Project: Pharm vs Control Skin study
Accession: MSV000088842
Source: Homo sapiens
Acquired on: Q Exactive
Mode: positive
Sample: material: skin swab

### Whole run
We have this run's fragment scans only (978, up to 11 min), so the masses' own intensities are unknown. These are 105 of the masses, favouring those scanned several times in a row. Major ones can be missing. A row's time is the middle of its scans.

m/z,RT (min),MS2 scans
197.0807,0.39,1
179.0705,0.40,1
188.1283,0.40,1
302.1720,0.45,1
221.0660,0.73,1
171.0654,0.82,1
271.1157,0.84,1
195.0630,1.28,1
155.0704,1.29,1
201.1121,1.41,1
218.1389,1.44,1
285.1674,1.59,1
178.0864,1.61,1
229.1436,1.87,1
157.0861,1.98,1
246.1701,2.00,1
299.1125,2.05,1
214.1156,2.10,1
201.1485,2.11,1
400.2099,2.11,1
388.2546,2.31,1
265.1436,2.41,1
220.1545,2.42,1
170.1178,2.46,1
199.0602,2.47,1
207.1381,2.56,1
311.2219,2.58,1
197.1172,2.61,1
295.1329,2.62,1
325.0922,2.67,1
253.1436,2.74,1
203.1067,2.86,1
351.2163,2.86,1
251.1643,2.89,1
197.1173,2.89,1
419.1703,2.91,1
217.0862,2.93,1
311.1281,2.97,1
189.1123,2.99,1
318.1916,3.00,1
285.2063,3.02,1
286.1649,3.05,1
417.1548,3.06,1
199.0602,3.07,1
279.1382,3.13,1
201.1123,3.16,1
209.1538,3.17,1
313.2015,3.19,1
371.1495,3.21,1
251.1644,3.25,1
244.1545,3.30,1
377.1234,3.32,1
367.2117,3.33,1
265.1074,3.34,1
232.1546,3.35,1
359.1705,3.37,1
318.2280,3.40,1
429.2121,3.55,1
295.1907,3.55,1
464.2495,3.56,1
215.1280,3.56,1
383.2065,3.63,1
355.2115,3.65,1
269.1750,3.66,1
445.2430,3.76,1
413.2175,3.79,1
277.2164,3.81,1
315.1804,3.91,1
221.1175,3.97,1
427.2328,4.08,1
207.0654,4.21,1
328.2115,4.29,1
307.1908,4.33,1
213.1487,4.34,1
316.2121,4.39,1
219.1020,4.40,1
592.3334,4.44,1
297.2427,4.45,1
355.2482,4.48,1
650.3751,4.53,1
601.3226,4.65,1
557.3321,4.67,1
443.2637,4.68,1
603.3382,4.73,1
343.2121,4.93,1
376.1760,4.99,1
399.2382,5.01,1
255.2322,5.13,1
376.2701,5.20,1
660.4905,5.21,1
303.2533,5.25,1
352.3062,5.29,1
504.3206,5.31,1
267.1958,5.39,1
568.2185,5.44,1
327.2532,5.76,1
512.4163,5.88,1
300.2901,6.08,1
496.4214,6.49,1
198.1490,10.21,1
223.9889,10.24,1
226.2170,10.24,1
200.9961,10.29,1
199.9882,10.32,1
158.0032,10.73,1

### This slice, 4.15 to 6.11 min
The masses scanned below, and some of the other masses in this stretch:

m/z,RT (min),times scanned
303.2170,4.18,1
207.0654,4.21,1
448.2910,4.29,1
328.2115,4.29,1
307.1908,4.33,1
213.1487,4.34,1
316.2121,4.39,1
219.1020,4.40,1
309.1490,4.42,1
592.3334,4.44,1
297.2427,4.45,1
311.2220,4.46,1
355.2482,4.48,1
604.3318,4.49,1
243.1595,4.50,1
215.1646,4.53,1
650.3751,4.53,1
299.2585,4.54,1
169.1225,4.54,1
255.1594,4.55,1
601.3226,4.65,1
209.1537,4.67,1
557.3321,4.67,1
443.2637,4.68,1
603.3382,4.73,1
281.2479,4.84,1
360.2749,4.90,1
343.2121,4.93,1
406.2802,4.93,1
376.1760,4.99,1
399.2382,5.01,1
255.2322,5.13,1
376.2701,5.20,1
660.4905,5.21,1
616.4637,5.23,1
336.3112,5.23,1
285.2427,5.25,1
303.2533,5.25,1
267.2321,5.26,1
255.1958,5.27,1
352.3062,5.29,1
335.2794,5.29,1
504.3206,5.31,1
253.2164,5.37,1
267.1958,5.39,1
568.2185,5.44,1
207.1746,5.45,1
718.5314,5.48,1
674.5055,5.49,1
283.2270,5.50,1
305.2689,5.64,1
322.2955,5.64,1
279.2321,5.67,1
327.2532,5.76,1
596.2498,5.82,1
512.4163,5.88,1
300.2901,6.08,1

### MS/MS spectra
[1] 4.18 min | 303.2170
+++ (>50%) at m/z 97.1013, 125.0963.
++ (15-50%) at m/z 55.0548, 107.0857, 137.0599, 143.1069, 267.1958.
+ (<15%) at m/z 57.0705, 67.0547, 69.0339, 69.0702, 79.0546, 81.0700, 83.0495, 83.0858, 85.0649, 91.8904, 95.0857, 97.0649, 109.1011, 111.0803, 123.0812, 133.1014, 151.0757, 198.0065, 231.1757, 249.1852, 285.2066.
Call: Peaks explained: 143.1069 C8H15O2+, 137.0599 C8H9O2+, 125.0963 C8H13O+, 107.0857 C8H11+, 97.1013 C7H13+, 55.0548 C4H7+. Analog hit: Dibutyl nonanedioate | CCCCOC(=O)CCCCCCCC(=O)OCCCC | [M+H]+ | delta +1.9793 | +O -CH2. That gives C16H30O5 ([M+H]+). The formula is firmer than the structure.

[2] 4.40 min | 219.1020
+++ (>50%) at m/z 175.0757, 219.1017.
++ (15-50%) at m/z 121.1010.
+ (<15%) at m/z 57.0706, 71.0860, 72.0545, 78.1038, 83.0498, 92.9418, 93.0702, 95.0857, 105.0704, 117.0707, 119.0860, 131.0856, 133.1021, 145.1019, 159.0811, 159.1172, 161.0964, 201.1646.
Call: Ion formula C13H15O3+; adduct and structure open. Estimated probability 0.99.

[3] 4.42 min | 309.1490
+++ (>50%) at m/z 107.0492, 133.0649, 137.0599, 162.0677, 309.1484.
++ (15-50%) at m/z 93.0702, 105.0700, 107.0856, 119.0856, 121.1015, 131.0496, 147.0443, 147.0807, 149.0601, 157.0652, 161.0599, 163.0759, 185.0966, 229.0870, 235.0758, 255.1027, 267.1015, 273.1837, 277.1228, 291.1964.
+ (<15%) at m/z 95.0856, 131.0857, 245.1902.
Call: Fragments: 137.0599 C8H9O2+, 133.0649 C9H9O+, 107.0492 C7H7O+. Ion formula C20H21O3+; adduct and structure open. Estimated probability 0.98.

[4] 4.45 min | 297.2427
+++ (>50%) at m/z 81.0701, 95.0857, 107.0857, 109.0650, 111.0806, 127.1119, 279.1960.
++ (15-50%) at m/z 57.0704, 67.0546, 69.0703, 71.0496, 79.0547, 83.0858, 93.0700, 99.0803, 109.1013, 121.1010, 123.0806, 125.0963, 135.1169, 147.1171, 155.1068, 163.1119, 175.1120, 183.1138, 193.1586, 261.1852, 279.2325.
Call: Assigned ions: 111.0806 C7H11O+, 109.0650 C7H9O+. Ion formula C18H33O3+; adduct and structure open. Estimated probability 1.00.

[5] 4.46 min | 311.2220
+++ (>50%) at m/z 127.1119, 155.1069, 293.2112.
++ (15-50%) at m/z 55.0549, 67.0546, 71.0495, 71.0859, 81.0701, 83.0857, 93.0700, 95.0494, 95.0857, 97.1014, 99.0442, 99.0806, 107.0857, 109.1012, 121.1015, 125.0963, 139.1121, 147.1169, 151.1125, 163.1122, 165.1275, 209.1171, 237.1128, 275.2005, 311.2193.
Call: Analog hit: 8-hydroxy-8-(3-octyloxiran-2-yl)octanoic acid | CCCCCCCCC1OC1C(O)CCCCCCC(=O)O | [M+H-H2O]+ | delta +13.9793 | +O -H2. Ion formula C18H31O4+. The formula is firmer than the structure.

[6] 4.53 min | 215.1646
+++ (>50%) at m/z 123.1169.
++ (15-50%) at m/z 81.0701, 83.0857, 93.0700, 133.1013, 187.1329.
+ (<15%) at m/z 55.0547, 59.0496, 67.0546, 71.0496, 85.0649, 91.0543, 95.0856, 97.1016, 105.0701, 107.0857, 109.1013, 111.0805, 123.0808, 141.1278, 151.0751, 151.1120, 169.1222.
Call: Likely formula C12H22O3 ([M+H]+, ion C12H23O3+). Estimated probability 0.99.
Structure candidates for C12H22O3 [M+H]+, most likely first: ethyl 9-oxodecanoate, CCOC(=O)CCCCCCCC(C)=O: 43% | something else: 57%

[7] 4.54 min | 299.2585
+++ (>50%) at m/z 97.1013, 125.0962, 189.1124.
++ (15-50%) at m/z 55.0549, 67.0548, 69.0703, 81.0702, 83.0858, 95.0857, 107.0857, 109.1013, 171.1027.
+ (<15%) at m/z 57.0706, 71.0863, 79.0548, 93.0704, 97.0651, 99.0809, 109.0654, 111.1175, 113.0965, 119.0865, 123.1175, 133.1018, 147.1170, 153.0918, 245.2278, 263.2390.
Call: Ion formula C18H35O3+; adduct and structure open. Estimated probability 1.00.

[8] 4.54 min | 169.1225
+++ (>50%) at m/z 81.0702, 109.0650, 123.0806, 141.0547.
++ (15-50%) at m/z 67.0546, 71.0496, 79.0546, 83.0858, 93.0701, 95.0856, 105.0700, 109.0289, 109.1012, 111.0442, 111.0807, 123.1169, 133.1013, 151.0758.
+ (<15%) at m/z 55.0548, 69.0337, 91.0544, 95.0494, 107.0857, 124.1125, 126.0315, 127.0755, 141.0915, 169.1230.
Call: Likely formula C10H16O2 ([M+H]+, ion C10H17O2+). Estimated probability 0.95.

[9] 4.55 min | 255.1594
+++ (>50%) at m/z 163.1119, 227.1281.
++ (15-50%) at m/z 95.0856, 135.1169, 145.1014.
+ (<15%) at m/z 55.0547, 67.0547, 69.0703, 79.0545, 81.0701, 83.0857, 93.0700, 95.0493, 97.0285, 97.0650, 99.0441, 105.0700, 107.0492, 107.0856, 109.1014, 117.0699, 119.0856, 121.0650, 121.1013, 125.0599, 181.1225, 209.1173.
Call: Assigned product ions: 227.1281 C12H19O4+, 163.1119 C11H15O+, 135.1169 C10H15+. Likely formula C14H22O4 ([M+H]+, ion C14H23O4+). Estimated probability 0.99.

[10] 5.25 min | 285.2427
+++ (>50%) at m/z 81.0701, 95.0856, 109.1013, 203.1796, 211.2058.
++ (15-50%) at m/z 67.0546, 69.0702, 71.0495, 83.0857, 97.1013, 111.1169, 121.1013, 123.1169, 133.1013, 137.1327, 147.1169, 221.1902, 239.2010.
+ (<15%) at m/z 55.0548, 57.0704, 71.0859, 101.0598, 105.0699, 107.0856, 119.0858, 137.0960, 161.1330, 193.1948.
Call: Assigned ions: 109.1013 C8H13+, 95.0856 C7H11+, 81.0701 C6H9+, 69.0702 C5H9+. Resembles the [M+H]+ spectrum of FA 18:2;O (m/z 297.2424); the precursor differs by -C. Likely C17H32O3, observed as [M+H]+. The formula is firmer than the structure.

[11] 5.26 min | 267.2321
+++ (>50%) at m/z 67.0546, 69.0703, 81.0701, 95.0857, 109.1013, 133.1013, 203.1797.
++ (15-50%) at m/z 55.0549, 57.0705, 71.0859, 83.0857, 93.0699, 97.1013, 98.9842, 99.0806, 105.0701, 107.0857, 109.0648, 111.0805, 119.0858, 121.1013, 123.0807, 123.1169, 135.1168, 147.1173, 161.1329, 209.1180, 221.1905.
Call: Elutes with scan 10, and together they fit one molecule, C17H32O3, as [M+H]+ there and [M+H-H2O]+ here. The ion is then C17H31O2+.

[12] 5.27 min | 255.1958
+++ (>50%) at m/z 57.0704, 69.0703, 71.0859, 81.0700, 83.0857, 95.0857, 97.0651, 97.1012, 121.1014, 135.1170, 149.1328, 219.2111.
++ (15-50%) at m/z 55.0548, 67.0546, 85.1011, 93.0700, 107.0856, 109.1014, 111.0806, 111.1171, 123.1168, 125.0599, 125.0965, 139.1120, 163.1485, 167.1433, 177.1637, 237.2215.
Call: Peaks explained: 69.0703 C5H9+, 57.0704 C4H9+. Ion formula C15H27O3+; adduct and structure open. Estimated probability 0.99.

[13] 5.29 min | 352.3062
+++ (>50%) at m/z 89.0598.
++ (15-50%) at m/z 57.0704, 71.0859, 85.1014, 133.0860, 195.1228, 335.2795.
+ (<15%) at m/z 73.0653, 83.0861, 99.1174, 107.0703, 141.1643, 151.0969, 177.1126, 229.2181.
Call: Likely formula C18H38O5 ([M+NH4]+, ion C18H42NO5+). Estimated probability 0.97.
Structure candidates for C18H38O5 [M+NH4]+, most likely first: 2-[2-[2-(2-decoxyethoxy)ethoxy]ethoxy]ethanol, CCCCCCCCCCOCCOCCOCCOCCO: 37% | 2-[2-[2-[2-(8-methylnonoxy)ethoxy]ethoxy]ethoxy]ethanol, CC(C)CCCCCCCOCCOCCOCCOCCO: 5% | something else: 58%

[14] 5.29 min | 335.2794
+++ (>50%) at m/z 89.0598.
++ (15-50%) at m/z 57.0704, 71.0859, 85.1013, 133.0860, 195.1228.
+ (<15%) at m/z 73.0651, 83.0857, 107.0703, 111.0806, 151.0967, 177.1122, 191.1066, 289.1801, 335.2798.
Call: Appears at about the same time as scan 13, and together they fit one molecule, C18H38O5, as [M+NH4]+ there and [M+H]+ here. Peaks explained: 195.1228 C8H19O5+, 85.1013 C6H13+, 71.0859 C5H11+, 57.0704 C4H9+. Tentatively 2-[2-[2-(2-decoxyethoxy)ethoxy]ethoxy]ethanol, CCCCCCCCCCOCCOCCOCCOCCO or a related isomer (C18H38O5, [M+H]+). Estimated probability 0.69.

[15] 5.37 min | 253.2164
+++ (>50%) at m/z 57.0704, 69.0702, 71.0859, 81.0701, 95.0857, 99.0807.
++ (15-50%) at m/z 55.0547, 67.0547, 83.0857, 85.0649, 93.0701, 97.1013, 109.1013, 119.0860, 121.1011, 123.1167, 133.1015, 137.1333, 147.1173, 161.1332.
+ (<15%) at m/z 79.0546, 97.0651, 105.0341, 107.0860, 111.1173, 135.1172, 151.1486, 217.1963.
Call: Peaks explained: 95.0857 C7H11+, 81.0701 C6H9+, 71.0859 C5H11+, 69.0702 C5H9+. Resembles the [M+H]+ spectrum of FA 18:1 (m/z 283.2632); the precursor differs by -C2H6. That gives C16H28O2 ([M+H]+). The link is tentative.

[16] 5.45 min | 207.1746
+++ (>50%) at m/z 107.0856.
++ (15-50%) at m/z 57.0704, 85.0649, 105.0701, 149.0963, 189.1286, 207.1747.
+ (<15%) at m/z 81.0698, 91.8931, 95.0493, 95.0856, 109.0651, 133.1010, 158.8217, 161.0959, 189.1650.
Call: Ion formula C14H23O+; adduct and structure open. Estimated probability 1.00.

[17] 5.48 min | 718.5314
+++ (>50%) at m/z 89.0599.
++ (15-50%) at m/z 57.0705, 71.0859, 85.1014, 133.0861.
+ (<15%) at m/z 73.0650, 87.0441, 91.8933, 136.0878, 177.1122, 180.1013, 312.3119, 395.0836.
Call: Peaks explained: 133.0861 C6H13O3+, 89.0599 C4H9O2+, 71.0859 C5H11+. Likely formula C35H72O13 ([M+NH4]+, ion C35H76NO13+). Estimated probability 0.97.
Structure candidates for C35H72O13 [M+NH4]+, most likely first: CCCCCCCCCCCOCCOCCOCCOCCOCCOCCOCCOCCOCCOCCOCCOCCO: 48% | something else: 52%

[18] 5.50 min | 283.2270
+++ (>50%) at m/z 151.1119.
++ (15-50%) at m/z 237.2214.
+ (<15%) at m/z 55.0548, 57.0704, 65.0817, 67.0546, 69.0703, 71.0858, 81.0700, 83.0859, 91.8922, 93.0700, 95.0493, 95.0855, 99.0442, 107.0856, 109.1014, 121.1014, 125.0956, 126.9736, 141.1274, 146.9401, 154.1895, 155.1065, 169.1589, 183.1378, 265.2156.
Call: Best ion formula, uncertain: C17H31O3+. Estimated probability 0.67.

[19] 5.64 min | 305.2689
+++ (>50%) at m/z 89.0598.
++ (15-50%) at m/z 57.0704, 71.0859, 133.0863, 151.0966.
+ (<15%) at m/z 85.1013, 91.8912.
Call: Ion formula C17H37O4+; adduct and structure open. Estimated probability 1.00. Class: Organooxygen compounds.

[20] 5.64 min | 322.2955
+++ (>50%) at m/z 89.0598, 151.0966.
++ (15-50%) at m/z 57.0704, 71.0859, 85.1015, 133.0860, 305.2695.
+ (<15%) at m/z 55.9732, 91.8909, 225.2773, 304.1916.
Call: Tentatively 2-[2-(2-undecoxyethoxy)ethoxy]ethanol, CCCCCCCCCCCOCCOCCOCCO or a related isomer (C17H36O4, [M+NH4]+). Estimated probability 0.50.

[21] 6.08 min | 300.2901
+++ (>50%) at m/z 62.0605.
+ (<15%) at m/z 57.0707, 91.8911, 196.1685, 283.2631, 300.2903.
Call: [M+H]+ of NAE 16:0, C18H37NO2 (rule-based lipid annotation).

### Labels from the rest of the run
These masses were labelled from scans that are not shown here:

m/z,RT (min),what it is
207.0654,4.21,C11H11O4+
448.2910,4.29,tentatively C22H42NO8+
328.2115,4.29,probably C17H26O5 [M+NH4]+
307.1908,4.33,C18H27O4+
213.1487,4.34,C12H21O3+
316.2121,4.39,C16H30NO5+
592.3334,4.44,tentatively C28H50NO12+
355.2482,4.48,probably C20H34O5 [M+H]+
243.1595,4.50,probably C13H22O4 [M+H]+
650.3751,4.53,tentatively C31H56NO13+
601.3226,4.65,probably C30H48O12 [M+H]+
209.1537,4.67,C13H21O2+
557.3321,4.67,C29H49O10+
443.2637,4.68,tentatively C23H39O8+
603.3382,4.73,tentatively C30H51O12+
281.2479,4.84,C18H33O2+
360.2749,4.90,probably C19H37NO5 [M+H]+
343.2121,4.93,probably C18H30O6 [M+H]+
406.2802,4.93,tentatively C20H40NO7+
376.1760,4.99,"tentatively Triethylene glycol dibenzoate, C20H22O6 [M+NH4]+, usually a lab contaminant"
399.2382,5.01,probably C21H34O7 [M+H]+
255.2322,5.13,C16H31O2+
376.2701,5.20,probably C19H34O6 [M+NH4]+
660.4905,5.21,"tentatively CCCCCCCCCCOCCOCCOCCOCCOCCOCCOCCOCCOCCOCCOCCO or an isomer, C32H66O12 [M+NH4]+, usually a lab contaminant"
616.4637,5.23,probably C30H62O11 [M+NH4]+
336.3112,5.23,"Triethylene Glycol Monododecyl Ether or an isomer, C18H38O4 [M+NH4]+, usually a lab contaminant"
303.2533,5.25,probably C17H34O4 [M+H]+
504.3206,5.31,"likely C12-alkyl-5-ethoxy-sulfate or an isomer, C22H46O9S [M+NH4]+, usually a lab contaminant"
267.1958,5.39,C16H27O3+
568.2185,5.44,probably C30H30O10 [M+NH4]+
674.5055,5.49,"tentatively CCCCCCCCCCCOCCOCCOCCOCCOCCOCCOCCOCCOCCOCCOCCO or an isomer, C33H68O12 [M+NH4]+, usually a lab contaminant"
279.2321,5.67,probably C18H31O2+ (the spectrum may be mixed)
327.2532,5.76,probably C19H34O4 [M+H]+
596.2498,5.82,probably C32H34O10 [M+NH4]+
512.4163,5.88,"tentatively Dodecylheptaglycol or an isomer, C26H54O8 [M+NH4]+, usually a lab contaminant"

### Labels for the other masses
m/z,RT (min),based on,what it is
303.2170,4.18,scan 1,probably C16H30O5 [M+H]+
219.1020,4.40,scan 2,C13H15O3+
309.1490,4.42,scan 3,C20H21O3+
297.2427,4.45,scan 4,C18H33O3+
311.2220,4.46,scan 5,C18H31O4+
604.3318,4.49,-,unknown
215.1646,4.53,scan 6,probably C12H22O3 [M+H]+
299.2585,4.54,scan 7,C18H35O3+
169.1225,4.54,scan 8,probably C10H16O2 [M+H]+
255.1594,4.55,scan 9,probably C14H22O4 [M+H]+
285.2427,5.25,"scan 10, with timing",probably [M+H-H2O]+ of the molecule that gives 303.2533 (C17H34O4)
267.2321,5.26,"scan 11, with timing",probably [M+H-2H2O]+ of the molecule that gives 303.2533 (C17H34O4)
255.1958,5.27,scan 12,C15H27O3+
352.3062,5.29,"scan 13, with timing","probably [M+NH4]+ of the molecule that gives 335.2794 (C18H38O5), usually a lab contaminant"
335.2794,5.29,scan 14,"tentatively 2-[2-[2-(2-decoxyethoxy)ethoxy]ethoxy]ethanol or an isomer, C18H38O5 [M+H]+, usually a lab contaminant"
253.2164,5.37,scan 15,probably C16H28O2 [M+H]+
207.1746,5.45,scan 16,C14H23O+
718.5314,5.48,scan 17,"probably C35H72O13 [M+NH4]+, in a PEG-type series, so probably a contaminant"
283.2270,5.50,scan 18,tentatively C17H31O3+
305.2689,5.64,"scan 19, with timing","probably [M+H]+ of the molecule that gives 322.2955 (tentatively 2-[2-(2-undecoxyethoxy)ethoxy]ethanol or an isomer), usually a lab contaminant"
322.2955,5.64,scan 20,"tentatively 2-[2-(2-undecoxyethoxy)ethoxy]ethanol or an isomer, C17H36O4 [M+NH4]+, usually a lab contaminant"
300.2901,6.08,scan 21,"NAE 16:0, C18H37NO2 [M+H]+"

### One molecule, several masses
- At 5.25 min, 3 masses probably come from one molecule, C17H34O4: 303.2533 [M+H]+, 285.2427 [M+H-H2O]+ and 267.2321 [M+H-2H2O]+.
- At 5.29 min, 2 masses probably come from one molecule, tentatively 2-[2-[2-(2-decoxyethoxy)ethoxy]ethoxy]ethanol or an isomer (C18H38O5), usually a lab contaminant: 335.2794 [M+H]+ and 352.3062 [M+NH4]+.
- At 5.64 min, 2 masses probably come from one molecule, tentatively 2-[2-(2-undecoxyethoxy)ethoxy]ethanol or an isomer (C17H36O4), usually a lab contaminant: 322.2955 [M+NH4]+ and 305.2689 [M+H]+.